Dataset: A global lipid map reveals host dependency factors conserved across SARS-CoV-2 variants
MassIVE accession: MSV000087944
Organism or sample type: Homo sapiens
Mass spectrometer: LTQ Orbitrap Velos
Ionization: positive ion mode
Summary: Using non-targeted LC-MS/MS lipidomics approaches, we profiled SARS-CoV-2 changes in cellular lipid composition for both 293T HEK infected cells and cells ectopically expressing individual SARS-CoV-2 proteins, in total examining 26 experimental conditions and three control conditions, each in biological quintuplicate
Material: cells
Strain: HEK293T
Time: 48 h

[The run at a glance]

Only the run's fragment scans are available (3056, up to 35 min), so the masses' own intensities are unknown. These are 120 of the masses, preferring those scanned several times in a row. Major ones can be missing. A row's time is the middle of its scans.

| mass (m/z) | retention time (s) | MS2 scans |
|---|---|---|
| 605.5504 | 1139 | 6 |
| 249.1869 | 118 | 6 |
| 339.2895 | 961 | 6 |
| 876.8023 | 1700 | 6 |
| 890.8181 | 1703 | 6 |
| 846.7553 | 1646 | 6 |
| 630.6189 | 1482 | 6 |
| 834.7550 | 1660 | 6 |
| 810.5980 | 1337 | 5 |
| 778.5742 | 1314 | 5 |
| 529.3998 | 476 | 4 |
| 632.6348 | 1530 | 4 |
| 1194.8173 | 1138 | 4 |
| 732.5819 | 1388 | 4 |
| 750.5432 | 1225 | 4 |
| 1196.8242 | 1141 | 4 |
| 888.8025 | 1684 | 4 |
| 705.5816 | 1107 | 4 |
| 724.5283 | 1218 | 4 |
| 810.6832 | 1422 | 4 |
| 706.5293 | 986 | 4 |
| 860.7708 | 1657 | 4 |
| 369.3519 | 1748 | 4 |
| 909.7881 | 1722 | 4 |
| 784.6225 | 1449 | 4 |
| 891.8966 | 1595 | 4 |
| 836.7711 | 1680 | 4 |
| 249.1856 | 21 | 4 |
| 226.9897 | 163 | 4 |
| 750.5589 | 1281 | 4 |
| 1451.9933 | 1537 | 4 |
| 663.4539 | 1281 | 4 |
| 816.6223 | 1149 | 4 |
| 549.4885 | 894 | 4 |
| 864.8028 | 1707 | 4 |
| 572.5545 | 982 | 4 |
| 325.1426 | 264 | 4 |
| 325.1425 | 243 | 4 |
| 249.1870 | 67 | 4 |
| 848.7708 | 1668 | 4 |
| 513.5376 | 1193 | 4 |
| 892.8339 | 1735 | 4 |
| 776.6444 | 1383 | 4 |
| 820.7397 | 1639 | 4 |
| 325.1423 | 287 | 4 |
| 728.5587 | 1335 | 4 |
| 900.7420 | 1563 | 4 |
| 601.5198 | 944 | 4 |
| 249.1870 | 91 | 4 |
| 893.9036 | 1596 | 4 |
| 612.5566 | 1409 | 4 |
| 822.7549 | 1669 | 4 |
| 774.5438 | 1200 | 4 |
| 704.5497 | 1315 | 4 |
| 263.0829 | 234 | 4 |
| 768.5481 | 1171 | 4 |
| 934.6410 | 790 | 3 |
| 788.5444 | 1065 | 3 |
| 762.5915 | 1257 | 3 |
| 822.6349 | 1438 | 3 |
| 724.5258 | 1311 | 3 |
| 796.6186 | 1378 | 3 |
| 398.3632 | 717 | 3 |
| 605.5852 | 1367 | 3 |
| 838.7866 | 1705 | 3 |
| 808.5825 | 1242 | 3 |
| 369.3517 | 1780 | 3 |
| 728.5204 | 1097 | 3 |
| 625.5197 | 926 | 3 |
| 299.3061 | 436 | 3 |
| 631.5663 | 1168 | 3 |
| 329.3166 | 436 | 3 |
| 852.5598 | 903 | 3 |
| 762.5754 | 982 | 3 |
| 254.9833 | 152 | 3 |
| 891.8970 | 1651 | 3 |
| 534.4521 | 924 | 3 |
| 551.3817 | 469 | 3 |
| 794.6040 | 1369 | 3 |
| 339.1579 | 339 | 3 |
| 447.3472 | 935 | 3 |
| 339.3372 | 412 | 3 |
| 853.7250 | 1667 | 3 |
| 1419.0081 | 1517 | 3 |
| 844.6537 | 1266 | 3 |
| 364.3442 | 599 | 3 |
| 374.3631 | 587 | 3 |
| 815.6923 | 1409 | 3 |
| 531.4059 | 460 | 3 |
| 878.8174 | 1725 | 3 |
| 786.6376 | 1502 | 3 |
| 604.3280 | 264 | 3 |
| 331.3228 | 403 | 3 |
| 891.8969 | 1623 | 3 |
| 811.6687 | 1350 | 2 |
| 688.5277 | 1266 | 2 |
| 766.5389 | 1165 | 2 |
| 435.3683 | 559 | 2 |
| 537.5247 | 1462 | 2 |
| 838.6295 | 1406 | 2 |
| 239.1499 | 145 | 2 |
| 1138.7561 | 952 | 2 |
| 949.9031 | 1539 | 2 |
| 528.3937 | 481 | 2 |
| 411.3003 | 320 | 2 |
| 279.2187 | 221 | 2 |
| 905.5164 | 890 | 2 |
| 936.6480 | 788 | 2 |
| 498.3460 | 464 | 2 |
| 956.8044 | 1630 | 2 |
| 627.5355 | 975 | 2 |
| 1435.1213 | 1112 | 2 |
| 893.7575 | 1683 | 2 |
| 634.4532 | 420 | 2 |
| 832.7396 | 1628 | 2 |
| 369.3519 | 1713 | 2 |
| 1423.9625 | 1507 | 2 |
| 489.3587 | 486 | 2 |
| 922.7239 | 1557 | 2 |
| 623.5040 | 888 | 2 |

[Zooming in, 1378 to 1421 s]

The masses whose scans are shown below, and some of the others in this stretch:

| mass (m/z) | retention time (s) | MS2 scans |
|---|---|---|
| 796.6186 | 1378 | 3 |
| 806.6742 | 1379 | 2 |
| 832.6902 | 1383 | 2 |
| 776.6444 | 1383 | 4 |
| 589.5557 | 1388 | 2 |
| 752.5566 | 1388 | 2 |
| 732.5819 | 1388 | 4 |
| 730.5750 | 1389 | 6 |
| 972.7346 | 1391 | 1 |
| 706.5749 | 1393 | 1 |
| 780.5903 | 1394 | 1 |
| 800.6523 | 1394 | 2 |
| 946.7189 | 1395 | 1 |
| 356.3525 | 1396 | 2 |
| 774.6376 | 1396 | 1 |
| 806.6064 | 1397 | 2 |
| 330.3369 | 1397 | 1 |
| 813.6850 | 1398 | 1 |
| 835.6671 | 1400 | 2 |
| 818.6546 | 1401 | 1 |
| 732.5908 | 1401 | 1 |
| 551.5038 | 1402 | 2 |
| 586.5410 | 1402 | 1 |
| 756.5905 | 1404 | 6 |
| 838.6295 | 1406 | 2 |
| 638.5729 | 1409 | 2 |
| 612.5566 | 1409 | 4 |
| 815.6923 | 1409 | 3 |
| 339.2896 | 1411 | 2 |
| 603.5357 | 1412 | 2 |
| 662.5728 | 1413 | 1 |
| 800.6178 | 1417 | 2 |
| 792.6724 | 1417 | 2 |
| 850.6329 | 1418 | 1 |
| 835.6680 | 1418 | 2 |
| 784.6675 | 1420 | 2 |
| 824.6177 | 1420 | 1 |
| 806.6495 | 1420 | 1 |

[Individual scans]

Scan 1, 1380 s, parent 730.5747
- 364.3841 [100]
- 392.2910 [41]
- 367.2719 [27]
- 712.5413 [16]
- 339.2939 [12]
Ion formula probably C41H81NO7P+. Much of the strong signal is not assigned to this ion.

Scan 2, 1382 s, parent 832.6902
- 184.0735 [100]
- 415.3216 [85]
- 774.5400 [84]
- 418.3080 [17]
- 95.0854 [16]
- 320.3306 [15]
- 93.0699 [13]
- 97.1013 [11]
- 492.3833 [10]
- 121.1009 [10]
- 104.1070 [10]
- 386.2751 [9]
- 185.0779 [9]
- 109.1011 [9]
By mass alone: 121.1009 C9H13+, 104.1070 C5H14NO+, 97.1013 C7H13+, 95.0854 C7H11+, 93.0699 C7H9+. No formula scored well. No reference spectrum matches.

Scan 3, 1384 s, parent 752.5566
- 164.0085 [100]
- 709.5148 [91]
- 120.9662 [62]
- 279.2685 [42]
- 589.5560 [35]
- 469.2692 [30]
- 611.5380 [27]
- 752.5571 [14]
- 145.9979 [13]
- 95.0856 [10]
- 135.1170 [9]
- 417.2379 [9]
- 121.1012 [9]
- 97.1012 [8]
Mass differences fit C2H8NO4P to 611.5380. Ion formula probably C41H80NNaO7P+. A better scan would help confirm this.

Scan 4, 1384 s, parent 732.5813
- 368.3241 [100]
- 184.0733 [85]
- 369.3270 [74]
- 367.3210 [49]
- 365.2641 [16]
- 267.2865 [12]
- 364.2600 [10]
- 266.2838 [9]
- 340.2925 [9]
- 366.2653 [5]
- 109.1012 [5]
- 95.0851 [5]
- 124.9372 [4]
Ion formula probably C41H81NO7P+. The selected precursor is its M+2 isotope peak.

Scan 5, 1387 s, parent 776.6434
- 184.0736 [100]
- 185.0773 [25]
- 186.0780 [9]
Probably PC O-36:1, C44H88NO7P, as [M+H]+. The selected precursor is its M+2 isotope peak.

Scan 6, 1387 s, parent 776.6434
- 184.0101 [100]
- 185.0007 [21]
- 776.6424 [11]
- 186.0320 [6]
Ion formula probably C44H89NO7P+. The selected precursor is its M+2 isotope peak.

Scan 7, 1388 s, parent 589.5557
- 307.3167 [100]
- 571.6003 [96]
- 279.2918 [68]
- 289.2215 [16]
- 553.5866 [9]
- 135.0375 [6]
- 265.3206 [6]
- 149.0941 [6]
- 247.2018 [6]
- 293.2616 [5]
Ion formula probably C39H73O3+. A better scan would help confirm this. Much of the strong signal is not assigned to this ion.

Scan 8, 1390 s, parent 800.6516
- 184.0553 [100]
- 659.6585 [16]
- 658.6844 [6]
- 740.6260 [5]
Ion formula probably C46H91NO7P+. A better scan would help confirm this. Much of the strong signal is not assigned to this ion.

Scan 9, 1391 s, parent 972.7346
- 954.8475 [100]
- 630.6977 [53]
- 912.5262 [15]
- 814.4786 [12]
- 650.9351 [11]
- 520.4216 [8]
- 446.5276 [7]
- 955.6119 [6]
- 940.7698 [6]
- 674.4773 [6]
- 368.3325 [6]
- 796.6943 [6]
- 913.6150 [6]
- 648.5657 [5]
Ion formula probably C54H102NO13+. A better scan would help confirm this.

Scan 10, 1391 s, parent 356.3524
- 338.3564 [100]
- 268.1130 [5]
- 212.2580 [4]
Composition C22H46NO2+; not identified further. Much of the strong signal is not assigned to this ion.

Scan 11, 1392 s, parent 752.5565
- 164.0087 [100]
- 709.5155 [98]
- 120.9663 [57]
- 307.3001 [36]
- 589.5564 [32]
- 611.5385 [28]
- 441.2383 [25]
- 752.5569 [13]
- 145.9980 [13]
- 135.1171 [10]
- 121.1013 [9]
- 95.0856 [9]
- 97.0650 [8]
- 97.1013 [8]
Mass differences fit C2H8NO4P to 611.5385. C41H80NNaO7P+; most likely C41H80NO7P as [M+Na]+. No structure assigned. A better scan would help confirm this.

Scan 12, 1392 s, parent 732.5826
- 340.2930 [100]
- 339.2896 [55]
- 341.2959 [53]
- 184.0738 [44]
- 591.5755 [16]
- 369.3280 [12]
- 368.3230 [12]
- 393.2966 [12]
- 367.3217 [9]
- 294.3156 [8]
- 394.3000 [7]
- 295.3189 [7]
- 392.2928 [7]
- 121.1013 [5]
Ion formula probably C41H81NO7P+. The selected precursor is its M+2 isotope peak.

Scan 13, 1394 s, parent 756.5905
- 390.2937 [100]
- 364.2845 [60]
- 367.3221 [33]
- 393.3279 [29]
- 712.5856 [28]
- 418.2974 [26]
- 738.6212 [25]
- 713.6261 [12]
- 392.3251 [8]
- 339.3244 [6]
Ion formula probably C43H83NO7P+.

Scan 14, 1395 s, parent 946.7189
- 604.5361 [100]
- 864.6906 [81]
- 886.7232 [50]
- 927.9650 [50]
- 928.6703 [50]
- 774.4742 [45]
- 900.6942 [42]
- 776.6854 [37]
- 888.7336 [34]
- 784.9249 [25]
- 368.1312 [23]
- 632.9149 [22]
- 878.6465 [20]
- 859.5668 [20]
Ion formula probably C52H100NO13+. A better scan would help confirm this.

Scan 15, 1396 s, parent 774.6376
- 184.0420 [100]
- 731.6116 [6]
Composition C44H89NO7P+; not identified further. A better scan would help confirm this.

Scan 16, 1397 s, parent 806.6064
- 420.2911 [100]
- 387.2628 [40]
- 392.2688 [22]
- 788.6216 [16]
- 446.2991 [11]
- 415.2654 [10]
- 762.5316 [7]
Ion formula probably C47H85NO7P+. Class: Glycerophospholipids.

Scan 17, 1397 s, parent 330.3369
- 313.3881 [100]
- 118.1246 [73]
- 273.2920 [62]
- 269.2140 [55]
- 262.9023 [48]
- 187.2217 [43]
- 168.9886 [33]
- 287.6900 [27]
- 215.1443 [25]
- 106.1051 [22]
Ion formula probably C20H44NO2+. Much of the strong signal is not assigned to this ion.

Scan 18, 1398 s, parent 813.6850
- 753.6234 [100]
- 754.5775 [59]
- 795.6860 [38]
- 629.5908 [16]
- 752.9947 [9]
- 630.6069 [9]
Ion formula probably C47H94N2O6P+.

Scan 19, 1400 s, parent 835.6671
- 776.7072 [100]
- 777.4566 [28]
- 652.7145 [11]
Ion formula probably C47H93N2NaO6P+. A better scan would help confirm this. Much of the strong signal is not assigned to this ion.

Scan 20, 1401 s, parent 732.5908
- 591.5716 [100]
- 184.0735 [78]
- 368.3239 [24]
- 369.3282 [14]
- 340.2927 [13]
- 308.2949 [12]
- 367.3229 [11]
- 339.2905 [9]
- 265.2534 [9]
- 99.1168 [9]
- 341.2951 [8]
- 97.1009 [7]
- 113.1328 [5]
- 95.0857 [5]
Mass differences fit C2H8NO4P to 591.5716. Ion formula probably C41H83NO7P+. Class: Glycerophospholipids.

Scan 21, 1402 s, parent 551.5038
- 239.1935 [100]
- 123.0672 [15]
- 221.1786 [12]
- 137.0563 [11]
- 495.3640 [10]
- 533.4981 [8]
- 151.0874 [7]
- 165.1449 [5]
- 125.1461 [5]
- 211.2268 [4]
Ion formula probably C35H67O4+. A better scan would help confirm this. Much of the strong signal is not assigned to this ion.

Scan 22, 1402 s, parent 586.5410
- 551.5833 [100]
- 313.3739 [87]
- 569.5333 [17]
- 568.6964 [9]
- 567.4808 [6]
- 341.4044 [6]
Composition C35H72NO5+; not identified further. A better scan would help confirm this. Much of the strong signal is not assigned to this ion.

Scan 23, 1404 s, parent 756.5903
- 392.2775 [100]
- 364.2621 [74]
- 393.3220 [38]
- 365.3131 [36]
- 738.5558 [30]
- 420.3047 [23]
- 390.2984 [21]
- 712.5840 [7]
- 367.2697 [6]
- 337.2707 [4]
Composition C43H83NO7P+; not identified further. A better scan would help confirm this.

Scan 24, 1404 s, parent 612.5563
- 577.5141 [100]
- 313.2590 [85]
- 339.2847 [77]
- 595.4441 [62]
Composition C37H74NO5+; not identified further.

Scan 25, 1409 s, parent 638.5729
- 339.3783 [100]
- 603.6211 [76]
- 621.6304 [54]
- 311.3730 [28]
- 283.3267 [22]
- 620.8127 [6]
Ion formula probably C39H76NO5+. A better scan would help confirm this. Much of the strong signal is not assigned to this ion.

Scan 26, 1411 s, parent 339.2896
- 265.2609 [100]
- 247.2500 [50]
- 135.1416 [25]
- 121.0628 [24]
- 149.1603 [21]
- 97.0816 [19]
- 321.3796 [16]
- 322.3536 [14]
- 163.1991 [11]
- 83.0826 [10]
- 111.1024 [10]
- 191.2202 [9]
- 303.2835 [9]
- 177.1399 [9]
Ion formula probably C21H39O3+. A better scan would help confirm this. Much of the strong signal is not assigned to this ion.

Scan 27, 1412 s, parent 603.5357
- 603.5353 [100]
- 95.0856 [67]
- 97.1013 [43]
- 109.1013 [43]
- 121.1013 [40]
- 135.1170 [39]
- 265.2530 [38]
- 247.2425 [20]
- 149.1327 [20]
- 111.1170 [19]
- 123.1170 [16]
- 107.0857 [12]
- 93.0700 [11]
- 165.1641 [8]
C39H71O4+; most likely C39H72O5 as [M+H-H2O]+. No structure assigned.

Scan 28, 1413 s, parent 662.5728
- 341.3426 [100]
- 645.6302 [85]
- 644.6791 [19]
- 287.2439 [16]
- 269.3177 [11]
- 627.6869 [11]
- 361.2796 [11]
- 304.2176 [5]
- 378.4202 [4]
Ion formula probably C41H76NO5+.

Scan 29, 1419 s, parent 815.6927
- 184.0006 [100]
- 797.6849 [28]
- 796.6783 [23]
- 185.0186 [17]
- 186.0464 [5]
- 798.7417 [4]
Ion formula probably C47H94N2O6P+. The selected precursor is its M+2 isotope peak.

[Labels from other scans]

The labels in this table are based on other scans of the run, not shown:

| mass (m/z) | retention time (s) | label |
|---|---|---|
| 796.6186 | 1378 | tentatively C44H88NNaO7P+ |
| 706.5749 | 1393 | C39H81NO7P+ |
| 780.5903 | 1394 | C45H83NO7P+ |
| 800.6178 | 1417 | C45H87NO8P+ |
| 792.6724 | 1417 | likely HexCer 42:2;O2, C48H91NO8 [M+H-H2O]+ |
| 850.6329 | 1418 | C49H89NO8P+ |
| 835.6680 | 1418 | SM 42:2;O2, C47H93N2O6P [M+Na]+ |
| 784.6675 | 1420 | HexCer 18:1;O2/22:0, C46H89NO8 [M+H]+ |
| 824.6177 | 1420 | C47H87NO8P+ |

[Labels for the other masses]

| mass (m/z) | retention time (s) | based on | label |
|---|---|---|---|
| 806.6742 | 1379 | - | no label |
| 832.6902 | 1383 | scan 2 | no label |
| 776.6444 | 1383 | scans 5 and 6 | perhaps an isotope peak of C44H89NO7P+ |
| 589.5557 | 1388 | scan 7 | tentatively C39H73O3+ (the spectrum may be mixed) |
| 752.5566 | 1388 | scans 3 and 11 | probably C41H80NO7P [M+Na]+ |
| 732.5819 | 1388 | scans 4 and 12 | perhaps an isotope peak of C41H81NO7P+ |
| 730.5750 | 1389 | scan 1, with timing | probably [M+H]+ of the molecule that gives 752.5566 (C41H80NO7P) |
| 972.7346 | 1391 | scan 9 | tentatively C54H102NO13+ |
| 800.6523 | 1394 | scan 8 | tentatively C46H91NO7P+ (the spectrum may be mixed) |
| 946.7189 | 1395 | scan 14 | tentatively C52H100NO13+ |
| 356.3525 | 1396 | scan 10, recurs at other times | probably C22H46NO2+ (the spectrum may be mixed) (perhaps background, or a peak's tail) |
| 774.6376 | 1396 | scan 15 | probably C44H89NO7P+ |
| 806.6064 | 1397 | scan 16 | tentatively C47H85NO7P+ |
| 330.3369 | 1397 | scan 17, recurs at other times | tentatively C20H44NO2+ (the spectrum may be mixed) (perhaps background, or a peak's tail) |
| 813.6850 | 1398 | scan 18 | tentatively C47H94N2O6P+ |
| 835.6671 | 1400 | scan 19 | tentatively C47H93N2NaO6P+ (the spectrum may be mixed) |
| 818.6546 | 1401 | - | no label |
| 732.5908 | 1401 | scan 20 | tentatively C41H83NO7P+ |
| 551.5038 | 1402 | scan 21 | tentatively C35H67O4+ (the spectrum may be mixed) |
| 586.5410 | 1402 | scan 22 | probably C35H72NO5+ (the spectrum may be mixed) |
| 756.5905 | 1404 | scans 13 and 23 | tentatively C43H83NO7P+ |
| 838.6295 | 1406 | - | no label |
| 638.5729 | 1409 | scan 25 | tentatively C39H76NO5+ (the spectrum may be mixed) |
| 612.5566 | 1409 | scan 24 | probably C37H74NO5+ |
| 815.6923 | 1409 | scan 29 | perhaps an isotope peak of C47H94N2O6P+ |
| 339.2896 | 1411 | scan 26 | tentatively C21H39O3+ (the spectrum may be mixed) |
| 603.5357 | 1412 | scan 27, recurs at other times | probably C39H72O5 [M+H-H2O]+ (perhaps background, or a peak's tail) |
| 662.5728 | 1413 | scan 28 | tentatively C41H76NO5+ |
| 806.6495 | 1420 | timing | probably [M+Na]+ of the molecule that gives 784.6675 (HexCer 18:1;O2/22:0) |

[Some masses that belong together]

- At 1388 s, 2 masses probably come from one molecule, C41H80NO7P: 752.5566 [M+Na]+ and 730.5750 [M+H]+.
- At 1420 s, 2 masses probably come from one molecule, HexCer 18:1;O2/22:0 (C46H89NO8): 784.6675 [M+H]+ and 806.6495 [M+Na]+.